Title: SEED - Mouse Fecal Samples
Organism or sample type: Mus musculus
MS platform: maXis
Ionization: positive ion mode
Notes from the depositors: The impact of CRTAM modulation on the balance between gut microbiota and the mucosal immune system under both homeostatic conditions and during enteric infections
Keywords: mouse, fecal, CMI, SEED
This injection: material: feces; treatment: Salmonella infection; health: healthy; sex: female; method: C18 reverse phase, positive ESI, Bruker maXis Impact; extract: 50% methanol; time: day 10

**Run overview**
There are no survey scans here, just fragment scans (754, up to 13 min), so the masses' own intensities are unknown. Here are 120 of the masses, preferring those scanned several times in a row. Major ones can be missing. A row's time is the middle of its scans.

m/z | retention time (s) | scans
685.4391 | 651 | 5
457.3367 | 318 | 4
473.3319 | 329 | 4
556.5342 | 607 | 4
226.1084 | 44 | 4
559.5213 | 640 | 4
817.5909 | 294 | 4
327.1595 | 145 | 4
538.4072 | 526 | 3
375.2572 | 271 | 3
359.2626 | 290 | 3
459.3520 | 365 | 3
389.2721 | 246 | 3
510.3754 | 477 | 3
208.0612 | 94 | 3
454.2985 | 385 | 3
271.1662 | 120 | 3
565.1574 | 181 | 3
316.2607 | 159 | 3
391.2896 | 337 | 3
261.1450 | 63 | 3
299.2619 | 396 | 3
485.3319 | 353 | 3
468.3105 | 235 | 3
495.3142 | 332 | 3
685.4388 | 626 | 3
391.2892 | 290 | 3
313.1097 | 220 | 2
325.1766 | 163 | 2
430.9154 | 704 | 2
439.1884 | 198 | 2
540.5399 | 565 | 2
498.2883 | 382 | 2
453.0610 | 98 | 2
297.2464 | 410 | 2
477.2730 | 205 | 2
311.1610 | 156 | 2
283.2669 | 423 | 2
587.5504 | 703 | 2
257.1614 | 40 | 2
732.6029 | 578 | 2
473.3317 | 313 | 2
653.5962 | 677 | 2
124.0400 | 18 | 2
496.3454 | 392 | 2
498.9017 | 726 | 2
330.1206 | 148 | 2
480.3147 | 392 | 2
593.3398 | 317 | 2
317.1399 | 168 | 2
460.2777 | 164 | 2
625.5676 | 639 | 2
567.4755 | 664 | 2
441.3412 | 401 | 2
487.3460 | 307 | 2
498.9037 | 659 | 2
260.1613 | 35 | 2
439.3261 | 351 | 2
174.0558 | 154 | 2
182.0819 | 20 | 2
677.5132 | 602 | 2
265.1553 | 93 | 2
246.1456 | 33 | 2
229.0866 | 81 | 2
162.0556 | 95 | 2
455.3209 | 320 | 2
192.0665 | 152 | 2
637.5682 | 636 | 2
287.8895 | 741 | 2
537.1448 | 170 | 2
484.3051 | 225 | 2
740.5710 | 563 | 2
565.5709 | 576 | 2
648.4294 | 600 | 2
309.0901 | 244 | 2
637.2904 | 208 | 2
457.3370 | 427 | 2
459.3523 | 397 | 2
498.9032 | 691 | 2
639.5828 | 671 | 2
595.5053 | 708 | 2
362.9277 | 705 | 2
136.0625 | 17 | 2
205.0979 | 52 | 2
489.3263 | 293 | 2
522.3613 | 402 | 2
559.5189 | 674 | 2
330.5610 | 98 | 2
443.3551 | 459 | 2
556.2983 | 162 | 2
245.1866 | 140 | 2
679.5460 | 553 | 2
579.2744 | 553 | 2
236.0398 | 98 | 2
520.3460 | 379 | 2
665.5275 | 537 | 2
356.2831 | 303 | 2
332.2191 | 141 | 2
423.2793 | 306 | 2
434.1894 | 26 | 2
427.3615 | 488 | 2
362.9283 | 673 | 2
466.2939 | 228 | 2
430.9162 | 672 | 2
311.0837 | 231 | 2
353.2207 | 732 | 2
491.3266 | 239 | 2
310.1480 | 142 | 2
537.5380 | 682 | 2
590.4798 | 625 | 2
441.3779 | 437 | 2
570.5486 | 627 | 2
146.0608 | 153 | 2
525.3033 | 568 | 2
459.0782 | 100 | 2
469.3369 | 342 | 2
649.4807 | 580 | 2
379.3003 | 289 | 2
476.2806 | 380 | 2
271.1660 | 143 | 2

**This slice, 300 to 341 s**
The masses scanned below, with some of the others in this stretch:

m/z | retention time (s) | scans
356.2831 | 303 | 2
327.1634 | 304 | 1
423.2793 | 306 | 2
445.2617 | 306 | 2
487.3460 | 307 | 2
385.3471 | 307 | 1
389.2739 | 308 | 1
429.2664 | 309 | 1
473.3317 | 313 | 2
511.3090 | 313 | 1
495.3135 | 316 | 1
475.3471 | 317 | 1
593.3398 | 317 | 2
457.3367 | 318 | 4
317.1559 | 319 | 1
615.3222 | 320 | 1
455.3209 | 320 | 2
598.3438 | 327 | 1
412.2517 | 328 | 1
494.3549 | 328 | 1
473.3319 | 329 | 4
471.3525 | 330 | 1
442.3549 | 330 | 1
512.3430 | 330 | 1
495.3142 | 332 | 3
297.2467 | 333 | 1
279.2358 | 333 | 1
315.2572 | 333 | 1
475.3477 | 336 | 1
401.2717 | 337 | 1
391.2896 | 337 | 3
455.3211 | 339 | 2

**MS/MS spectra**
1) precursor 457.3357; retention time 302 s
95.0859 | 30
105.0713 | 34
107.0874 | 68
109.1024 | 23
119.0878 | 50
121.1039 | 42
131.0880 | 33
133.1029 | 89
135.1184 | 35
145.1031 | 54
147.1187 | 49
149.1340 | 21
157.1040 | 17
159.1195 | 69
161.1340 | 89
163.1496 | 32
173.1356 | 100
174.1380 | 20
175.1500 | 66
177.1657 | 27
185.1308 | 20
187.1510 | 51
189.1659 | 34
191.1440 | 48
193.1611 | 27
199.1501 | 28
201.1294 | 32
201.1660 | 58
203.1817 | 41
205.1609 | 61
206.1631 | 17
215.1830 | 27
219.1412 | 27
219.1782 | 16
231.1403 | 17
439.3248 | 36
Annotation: Composition C29H45O4+; not identified further.
Fragment ions: 95.0859 = C7H11+ | 105.0713 = C8H9+ | 107.0874 = C8H11+ | 109.1024 = C8H13+ | 133.1029 = C10H13+ | 135.1184 = C10H15+ | 145.1031 = C11H13+ | 147.1187 = C11H15+ | 149.1340 = C11H17+ | 161.1340 = C12H17+ | 163.1496 = C12H19+ | 175.1500 = C13H19+ | 177.1657 = C13H21+ | 189.1659 = C14H21+ | 191.1440 = C13H19O+ | 193.1611 = C13H21O+ | 199.1501 = C15H19+ | 201.1294 = C14H17O+ | 201.1660 = C15H21+ | 203.1817 = C15H23+ | 205.1609 = C14H21O+ | 231.1403 = C15H19O2+ | 439.3248 = C29H43O3+ (loss of H2O)

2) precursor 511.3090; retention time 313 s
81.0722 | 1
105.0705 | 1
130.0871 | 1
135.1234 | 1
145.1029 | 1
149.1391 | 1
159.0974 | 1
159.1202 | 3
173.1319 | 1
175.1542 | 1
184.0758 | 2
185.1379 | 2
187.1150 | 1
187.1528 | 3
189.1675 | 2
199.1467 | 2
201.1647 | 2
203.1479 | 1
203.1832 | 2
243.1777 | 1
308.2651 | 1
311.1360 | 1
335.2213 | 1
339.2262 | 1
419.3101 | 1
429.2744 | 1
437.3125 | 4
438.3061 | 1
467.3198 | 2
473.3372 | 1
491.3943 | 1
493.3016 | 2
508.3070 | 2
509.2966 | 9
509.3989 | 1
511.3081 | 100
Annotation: Neutral losses: H2O to 493.3016, CO2 to 467.3198. Fragments with one fitting formula: 145.1029 C11H13+, 105.0705 C8H9+.

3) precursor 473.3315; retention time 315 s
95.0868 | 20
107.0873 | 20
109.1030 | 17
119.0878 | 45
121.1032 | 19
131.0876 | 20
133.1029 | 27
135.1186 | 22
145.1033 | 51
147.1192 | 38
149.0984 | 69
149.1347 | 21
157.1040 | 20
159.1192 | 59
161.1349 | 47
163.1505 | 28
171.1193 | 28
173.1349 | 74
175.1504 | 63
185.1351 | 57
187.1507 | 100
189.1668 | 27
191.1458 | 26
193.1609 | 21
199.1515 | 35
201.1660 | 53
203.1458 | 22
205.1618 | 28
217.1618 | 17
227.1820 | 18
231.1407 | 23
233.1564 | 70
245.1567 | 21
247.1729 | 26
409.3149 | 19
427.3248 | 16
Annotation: C29H45O5+; most likely C29H44O5 as [M+H]+. No structure assigned.
Fragment ions: 95.0868 = C7H11+ | 107.0873 = C8H11+ | 109.1030 = C8H13+ | 121.1032 = C9H13+ | 131.0876 = C10H11+ | 133.1029 = C10H13+ | 135.1186 = C10H15+ | 145.1033 = C11H13+ | 149.1347 = C11H17+ | 163.1505 = C12H19+ | 171.1193 = C13H15+ | 173.1349 = C13H17+ | 175.1504 = C13H19+ | 185.1351 = C14H17+ | 187.1507 = C14H19+ | 191.1458 = C13H19O+ | 193.1609 = C13H21O+ | 201.1660 = C15H21+ | 203.1458 = C14H19O+ | 217.1618 = C15H21O+ | 227.1820 = C17H23+ | 231.1407 = C15H19O2+ | 233.1564 = C15H21O2+ | 245.1567 = C16H21O2+ | 409.3149 = C28H41O2+ (loss of CH2O2 + H2O) | 427.3248 = C28H43O3+ (loss of CH2O2)

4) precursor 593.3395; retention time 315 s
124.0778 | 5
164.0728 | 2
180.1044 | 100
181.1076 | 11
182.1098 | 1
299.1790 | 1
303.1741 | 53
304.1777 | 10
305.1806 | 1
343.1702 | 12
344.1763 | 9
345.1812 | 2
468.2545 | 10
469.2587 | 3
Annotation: [M+H]+ of C33H44N4O6; best candidate, uncertain: Urobilinogen, CCC1=C(C)C(Cc2[nH]c(Cc3[nH]c(CC4NC(=O)C(C)=C4CC)c(C)c3CCC(=O)O)c(CCC(=O)O)c2C)NC1=O. Class: Tetrapyrroles and derivatives.
Possible structures for C33H44N4O6 [M+H]+ (probability): Urobilinogen, CCC1=C(C)C(Cc2[nH]c(Cc3[nH]c(CC4NC(=O)C(C)=C4CC)c(C)c3CCC(=O)O)c(CCC(=O)O)c2C)NC1=O: 65% | CCC1=C(C)C(Cc2[nH]c(Cc3[nH]c(CC4NC(=O)C(CC)=C4C)c(C)c3CCC(=O)O)c(CCC(=O)O)c2C)NC1=O: 6% | not listed: 29%
Fragment ions: 124.0778 = C7H10NO+ | 180.1044 = C10H14NO2+ | 303.1741 = C17H23N2O3+

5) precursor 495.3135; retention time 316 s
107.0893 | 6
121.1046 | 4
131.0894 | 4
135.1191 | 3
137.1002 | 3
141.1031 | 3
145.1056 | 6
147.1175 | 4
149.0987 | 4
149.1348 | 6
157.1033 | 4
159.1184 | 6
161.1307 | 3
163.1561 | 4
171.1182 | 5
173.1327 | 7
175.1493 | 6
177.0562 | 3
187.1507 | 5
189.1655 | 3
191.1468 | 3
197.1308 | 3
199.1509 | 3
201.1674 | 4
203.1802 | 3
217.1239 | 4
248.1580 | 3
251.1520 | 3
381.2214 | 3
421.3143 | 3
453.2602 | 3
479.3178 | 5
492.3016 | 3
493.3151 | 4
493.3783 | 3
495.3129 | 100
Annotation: Comes out with scan 3, and together they fit one molecule, C29H44O5, as [M+H]+ there and [M+Na]+ here. The ion is then C29H44NaO5+.

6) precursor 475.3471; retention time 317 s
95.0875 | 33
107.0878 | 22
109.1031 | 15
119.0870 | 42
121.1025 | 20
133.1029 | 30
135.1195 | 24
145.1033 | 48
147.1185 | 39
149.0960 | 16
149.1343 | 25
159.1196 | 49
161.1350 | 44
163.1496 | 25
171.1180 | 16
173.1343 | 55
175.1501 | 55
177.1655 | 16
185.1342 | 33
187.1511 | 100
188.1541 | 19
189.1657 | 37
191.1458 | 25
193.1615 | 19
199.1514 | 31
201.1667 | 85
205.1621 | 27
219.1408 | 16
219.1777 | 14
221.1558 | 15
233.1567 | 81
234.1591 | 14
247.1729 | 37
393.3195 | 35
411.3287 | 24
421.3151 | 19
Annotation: C29H47O5+; most likely C29H46O5 as [M+H]+. No structure assigned. Class: Prenol lipids.
Fragment ions: 109.1031 = C8H13+ | 119.0870 = C9H11+ | 121.1025 = C9H13+ | 133.1029 = C10H13+ | 145.1033 = C11H13+ | 147.1185 = C11H15+ | 149.1343 = C11H17+ | 163.1496 = C12H19+ | 171.1180 = C13H15+ | 173.1343 = C13H17+ | 175.1501 = C13H19+ | 177.1655 = C13H21+ | 185.1342 = C14H17+ | 189.1657 = C14H21+ | 191.1458 = C13H19O+ | 201.1667 = C15H21+ | 219.1408 = C14H19O2+ | 221.1558 = C14H21O2+ | 233.1567 = C15H21O2+ | 393.3195 = C28H41O+ | 411.3287 = C28H43O2+ (loss of CH2O2 + H2O) | 421.3151 = C29H41O2+ (loss of 3 H2O)

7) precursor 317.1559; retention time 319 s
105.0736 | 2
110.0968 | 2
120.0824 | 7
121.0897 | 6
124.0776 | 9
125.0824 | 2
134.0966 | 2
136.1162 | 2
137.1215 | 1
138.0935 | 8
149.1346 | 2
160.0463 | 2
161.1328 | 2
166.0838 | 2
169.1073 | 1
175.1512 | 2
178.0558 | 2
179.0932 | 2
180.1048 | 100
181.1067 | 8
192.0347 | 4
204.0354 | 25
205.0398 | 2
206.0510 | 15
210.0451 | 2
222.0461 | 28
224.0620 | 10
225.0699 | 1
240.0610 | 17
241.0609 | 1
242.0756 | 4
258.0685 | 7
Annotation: Fragments with one fitting formula: 124.0776 C7H10NO+, 120.0824 C8H10N+.

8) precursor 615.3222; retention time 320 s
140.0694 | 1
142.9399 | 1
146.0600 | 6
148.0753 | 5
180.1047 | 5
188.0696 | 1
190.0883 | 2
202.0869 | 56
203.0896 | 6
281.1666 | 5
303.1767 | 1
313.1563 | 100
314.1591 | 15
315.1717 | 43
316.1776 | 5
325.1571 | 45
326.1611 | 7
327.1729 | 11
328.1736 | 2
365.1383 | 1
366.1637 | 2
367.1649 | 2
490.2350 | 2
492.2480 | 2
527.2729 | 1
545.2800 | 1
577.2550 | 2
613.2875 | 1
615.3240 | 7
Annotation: Elutes with scan 4, and together they fit one molecule, C33H44N4O6, as [M+H]+ there and [M+Na]+ here. [M+Na]+ of C33H44N4O6; best candidate, uncertain: Urobilinogen, CCC1=C(C)C(Cc2[nH]c(Cc3[nH]c(CC4NC(=O)C(C)=C4CC)c(C)c3CCC(=O)O)c(CCC(=O)O)c2C)NC1=O. Class: Tetrapyrroles and derivatives.
Possible structures for C33H44N4O6 [M+Na]+ (probability): Urobilinogen, CCC1=C(C)C(Cc2[nH]c(Cc3[nH]c(CC4NC(=O)C(C)=C4CC)c(C)c3CCC(=O)O)c(CCC(=O)O)c2C)NC1=O: 57% | CCC1=C(C)C(Cc2[nH]c(Cc3[nH]c(CC4NC(=O)C(CC)=C4C)c(C)c3CCC(=O)O)c(CCC(=O)O)c2C)NC1=O: 16% | not listed: 27%
Fragment ions: 202.0869 = C12H12NO2+ | 281.1666 = C18H21N2O+ | 615.3240 = C33H44N4NaO6+ precursor

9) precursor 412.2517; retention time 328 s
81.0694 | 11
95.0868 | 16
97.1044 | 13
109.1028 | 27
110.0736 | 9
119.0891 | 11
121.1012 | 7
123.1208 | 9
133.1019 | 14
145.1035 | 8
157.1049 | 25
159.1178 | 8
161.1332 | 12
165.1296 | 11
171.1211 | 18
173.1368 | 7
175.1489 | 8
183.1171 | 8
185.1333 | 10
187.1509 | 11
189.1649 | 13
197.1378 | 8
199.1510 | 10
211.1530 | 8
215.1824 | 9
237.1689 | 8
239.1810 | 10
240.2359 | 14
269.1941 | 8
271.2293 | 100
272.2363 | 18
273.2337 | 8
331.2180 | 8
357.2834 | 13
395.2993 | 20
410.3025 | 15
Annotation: Fragments with one fitting formula: 165.1296 C11H17O+, 161.1332 C12H17+, 159.1178 C12H15+, 133.1019 C10H13+, 109.1028 C8H13+, 95.0868 C7H11+. Formula candidates: C22H38NO4S+, score 0.11.

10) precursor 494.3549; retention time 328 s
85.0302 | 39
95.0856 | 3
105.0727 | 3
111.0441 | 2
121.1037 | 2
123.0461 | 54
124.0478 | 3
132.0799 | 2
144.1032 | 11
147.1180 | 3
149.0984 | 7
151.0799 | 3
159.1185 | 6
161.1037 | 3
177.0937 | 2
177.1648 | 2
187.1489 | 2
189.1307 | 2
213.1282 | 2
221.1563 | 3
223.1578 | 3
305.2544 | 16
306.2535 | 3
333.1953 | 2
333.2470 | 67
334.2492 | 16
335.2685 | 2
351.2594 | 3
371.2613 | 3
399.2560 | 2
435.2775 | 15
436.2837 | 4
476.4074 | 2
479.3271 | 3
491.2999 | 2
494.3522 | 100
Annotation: Fragments with one fitting formula: 159.1185 C12H15+, 123.0461 C7H7O2+, 85.0302 C4H5O2+.

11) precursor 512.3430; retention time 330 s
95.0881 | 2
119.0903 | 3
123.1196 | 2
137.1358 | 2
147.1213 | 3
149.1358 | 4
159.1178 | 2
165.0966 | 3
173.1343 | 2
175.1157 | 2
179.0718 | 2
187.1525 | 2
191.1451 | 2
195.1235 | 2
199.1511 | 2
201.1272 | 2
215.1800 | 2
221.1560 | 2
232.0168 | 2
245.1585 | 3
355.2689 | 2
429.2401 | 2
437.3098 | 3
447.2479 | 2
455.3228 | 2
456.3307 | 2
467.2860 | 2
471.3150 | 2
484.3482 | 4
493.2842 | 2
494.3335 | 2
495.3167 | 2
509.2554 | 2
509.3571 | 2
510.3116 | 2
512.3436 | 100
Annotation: Ion formula probably C28H50NO5S+. Class: Steroids and steroid derivatives.
Fragment ions: 119.0903 = C6H15S+ | 147.1213 = C8H19S+ | 159.1178 = C12H15+ | 165.0966 = C7H17O2S+ | 173.1343 = C13H17+ | 175.1157 = C9H19OS+ | 179.0718 = C10H11O3+ | 187.1525 = C11H23S+ | 191.1451 = C13H19O+ | 195.1235 = C8H19O5+ | 215.1800 = C16H23+ | 221.1560 = C14H21O2+ | 245.1585 = C13H25O2S+ | 355.2689 = C21H39O2S+ | 437.3098 = C26H45O3S+ (loss of C2H5NO2) | 455.3228 = C26H47O4S+ (loss of C2H3NO) | 467.2860 = C26H43O5S+ (loss of C2H7N) | 471.3150 = C26H47O5S+ (loss of C2H3N) | 484.3482 = C27H50NO4S+ (loss of CO) | 494.3335 = C28H48NO4S+ (loss of H2O) | 495.3167 = C28H47O5S+ (loss of NH3) | 512.3436 = C28H50NO5S+ precursor

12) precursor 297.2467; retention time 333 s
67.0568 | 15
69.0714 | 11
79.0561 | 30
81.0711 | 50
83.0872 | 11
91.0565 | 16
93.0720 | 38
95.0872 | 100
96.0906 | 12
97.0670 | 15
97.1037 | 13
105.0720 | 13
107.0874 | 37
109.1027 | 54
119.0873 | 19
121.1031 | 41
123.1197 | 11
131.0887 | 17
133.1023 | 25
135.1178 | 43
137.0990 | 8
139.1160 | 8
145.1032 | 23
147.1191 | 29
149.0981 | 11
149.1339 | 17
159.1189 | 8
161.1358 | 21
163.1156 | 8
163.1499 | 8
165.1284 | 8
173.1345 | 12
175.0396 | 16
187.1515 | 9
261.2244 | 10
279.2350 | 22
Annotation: A weak lead: FA 18:2;O, C18H32O3, [M+H]+.
Fragment ions: 69.0714 = C5H9+ | 81.0711 = C6H9+ | 83.0872 = C6H11+ | 95.0872 = C7H11+ | 107.0874 = C8H11+ | 109.1027 = C8H13+ | 119.0873 = C9H11+ | 121.1031 = C9H13+ | 133.1023 = C10H13+ | 135.1178 = C10H15+ | 145.1032 = C11H13+ | 147.1191 = C11H15+ | 149.0981 = C10H13O+ | 149.1339 = C11H17+ | 159.1189 = C12H15+ | 163.1499 = C12H19+ | 165.1284 = C11H17O+ | 261.2244 = C18H29O+ (loss of 2 H2O) | 279.2350 = C18H31O2+ (loss of H2O)

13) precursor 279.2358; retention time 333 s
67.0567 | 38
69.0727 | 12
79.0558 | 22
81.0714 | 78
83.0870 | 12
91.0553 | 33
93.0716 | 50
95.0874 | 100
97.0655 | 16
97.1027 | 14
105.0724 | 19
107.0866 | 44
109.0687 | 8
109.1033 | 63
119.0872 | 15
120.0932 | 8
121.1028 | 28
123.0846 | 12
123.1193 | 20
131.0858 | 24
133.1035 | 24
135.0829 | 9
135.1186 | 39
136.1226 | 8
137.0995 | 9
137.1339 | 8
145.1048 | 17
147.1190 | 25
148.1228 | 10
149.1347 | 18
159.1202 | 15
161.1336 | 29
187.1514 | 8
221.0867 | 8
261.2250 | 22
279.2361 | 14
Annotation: Elutes with scan 12, and together they fit one molecule, C18H32O3, as [M+H]+ there and [M+H-H2O]+ here. That would make the ion C18H31O2+.
Fragment ions: 79.0558 = C6H7+ | 81.0714 = C6H9+ | 83.0870 = C6H11+ | 91.0553 = C7H7+ | 93.0716 = C7H9+ | 97.0655 = C6H9O+ | 97.1027 = C7H13+ | 107.0866 = C8H11+ | 119.0872 = C9H11+ | 121.1028 = C9H13+ | 131.0858 = C10H11+ | 135.1186 = C10H15+ | 137.1339 = C10H17+ | 147.1190 = C11H15+ | 149.1347 = C11H17+ | 161.1336 = C12H17+ | 261.2250 = C18H29O+ (loss of H2O) | 279.2361 = C18H31O2+ precursor

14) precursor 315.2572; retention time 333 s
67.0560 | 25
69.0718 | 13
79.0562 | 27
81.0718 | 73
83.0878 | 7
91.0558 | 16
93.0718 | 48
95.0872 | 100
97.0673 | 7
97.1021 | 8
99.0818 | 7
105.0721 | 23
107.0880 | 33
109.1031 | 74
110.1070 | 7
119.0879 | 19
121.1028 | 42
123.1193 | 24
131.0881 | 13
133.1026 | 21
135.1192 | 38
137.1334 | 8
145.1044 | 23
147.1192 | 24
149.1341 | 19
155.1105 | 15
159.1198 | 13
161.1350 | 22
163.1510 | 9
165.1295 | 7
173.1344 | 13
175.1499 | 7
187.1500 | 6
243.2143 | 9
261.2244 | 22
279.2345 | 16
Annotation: C18H35O4+; most likely C18H34O4 as [M+H]+. No structure assigned. Some main peaks are unassigned, so the spectrum may be mixed.

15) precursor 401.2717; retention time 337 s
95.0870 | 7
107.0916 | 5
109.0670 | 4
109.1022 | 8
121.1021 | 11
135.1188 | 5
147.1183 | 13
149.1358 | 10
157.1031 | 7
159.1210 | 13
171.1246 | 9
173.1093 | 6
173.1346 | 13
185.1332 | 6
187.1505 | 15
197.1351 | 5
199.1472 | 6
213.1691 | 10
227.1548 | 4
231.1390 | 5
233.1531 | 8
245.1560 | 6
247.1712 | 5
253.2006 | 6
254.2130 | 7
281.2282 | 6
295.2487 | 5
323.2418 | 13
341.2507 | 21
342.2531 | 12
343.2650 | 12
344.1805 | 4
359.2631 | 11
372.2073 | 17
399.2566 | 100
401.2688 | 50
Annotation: Neutral losses: C2H2O to 359.2631, C2H4O2 to 341.2507. Fragments with one fitting formula: 173.1346 C13H17+, 157.1031 C12H13+, 147.1183 C11H15+, 121.1021 C9H13+, 109.1022 C8H13+, 95.0870 C7H11+.

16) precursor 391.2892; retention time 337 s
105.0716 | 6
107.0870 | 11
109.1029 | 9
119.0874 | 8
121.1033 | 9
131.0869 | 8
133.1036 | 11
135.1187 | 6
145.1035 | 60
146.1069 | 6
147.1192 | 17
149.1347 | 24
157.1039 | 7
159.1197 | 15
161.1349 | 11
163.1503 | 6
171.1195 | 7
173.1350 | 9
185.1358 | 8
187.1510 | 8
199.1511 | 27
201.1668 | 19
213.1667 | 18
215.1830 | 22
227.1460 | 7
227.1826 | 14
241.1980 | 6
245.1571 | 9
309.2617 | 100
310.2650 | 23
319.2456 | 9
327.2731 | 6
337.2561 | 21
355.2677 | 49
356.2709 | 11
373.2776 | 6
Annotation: [M+H]+ of C24H38O4; best candidate, uncertain: 12-Ketolithocholic acid, CC(CCC(=O)O)C1CCC2C3CCC4CC(O)CCC4(C)C3CC(=O)C12C. Class: Steroids and steroid derivatives. A better scan would help confirm this.
Possible structures for C24H38O4 [M+H]+ (probability): 12-Ketolithocholic acid, CC(CCC(=O)O)C1CCC2C3CCC4CC(O)CCC4(C)C3CC(=O)C12C: 52% | CC(CC(O)C(=O)O)C1CCC2C3CCC4CCCCC4(C)C3CC(=O)C12C: 5% | 7beta-Hydroxy-12-oxo-5beta-cholan-24-oic Acid, CC(CCC(=O)O)C1CCC2C3C(O)CC4CCCCC4(C)C3CC(=O)C12C: 4% | not listed: 39%
Fragment ions: 105.0716 = C8H9+ | 107.0870 = C8H11+ | 109.1029 = C8H13+ | 119.0874 = C9H11+ | 131.0869 = C10H11+ | 135.1187 = C10H15+ | 149.1347 = C11H17+ | 163.1503 = C12H19+ | 173.1350 = C13H17+ | 213.1667 = C16H21+ | 227.1826 = C17H23+ | 241.1980 = C18H25+ | 245.1571 = C16H21O2+ | 309.2617 = C23H33+ | 319.2456 = C24H31+ | 337.2561 = C24H33O+ (loss of 3 H2O) | 355.2677 = C24H35O2+ (loss of 2 H2O) | 373.2776 = C24H37O3+ (loss of H2O)

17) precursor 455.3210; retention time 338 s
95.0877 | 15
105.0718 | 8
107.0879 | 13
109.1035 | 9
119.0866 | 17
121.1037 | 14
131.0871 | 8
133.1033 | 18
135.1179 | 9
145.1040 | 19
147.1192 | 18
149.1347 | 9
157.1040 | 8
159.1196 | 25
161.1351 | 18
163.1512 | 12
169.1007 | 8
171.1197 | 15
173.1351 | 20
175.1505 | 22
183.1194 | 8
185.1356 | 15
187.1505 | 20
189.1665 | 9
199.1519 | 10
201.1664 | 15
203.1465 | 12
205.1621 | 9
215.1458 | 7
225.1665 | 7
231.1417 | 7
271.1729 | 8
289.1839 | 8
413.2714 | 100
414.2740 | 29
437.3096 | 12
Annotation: Composition C29H43O4+; not identified further. A better scan would help confirm this.

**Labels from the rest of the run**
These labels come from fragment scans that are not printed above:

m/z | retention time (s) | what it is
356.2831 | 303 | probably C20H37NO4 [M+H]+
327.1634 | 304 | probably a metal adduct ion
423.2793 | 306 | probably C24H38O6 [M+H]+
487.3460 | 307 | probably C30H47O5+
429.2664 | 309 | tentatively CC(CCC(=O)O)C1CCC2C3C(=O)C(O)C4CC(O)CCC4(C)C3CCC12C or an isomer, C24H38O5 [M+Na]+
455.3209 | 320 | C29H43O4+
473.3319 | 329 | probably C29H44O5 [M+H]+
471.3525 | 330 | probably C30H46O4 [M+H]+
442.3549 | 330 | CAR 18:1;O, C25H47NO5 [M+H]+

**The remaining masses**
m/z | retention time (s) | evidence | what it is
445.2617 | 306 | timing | probably [M+Na]+ of the molecule that gives 423.2793 (C24H38O6)
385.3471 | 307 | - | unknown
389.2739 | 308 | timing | probably [M+H-H2O]+ of the molecule that gives 429.2664 (C24H38O5)
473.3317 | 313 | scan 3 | probably C29H44O5 [M+H]+
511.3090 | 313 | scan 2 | unknown
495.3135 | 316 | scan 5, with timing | probably [M+Na]+ of the molecule that gives 473.3317 (C29H44O5)
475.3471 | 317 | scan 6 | probably C29H46O5 [M+H]+
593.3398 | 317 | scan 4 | tentatively Urobilinogen, C33H44N4O6 [M+H]+
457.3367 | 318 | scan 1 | C29H45O4+
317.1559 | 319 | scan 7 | unknown
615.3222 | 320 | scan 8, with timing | probably [M+Na]+ of the molecule that gives 593.3398 (tentatively Urobilinogen)
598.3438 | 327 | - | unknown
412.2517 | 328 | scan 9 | unknown
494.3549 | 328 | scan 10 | unknown
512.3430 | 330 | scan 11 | tentatively C28H50NO5S+
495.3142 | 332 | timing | probably [M+Na]+ of the molecule that gives 473.3319 (C29H44O5)
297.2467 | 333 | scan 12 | tentatively FA 18:2;O, C18H32O3 [M+H]+
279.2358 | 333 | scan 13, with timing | probably [M+H-H2O]+ of the molecule that gives 297.2467 (tentatively FA 18:2;O)
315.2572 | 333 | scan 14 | probably C18H34O4 [M+H]+ (the spectrum may be mixed)
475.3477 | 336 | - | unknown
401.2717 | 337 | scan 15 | unknown
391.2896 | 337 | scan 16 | tentatively 12-Ketolithocholic acid, C24H38O4 [M+H]+
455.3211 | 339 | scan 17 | probably C29H43O4+

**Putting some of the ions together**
- At 306 s, 2 masses probably come from one molecule, C24H38O6: 423.2793 [M+H]+ and 445.2617 [M+Na]+.
- At 309 s, 2 masses probably come from one molecule, tentatively CC(CCC(=O)O)C1CCC2C3C(=O)C(O)C4CC(O)CCC4(C)C3CCC12C or an isomer (C24H38O5): 429.2664 [M+Na]+ and 389.2739 [M+H-H2O]+.
- At 313 s, 2 masses probably come from one molecule, C29H44O5: 473.3317 [M+H]+ and 495.3135 [M+Na]+.
- At 317 s, 2 masses probably come from one molecule, tentatively Urobilinogen (C33H44N4O6): 593.3398 [M+H]+ and 615.3222 [M+Na]+.
- At 329 s, 2 masses probably come from one molecule, C29H44O5: 473.3319 [M+H]+ and 495.3142 [M+Na]+.
- At 333 s, 2 masses probably come from one molecule, tentatively FA 18:2;O (C18H32O3): 297.2467 [M+H]+ and 279.2358 [M+H-H2O]+.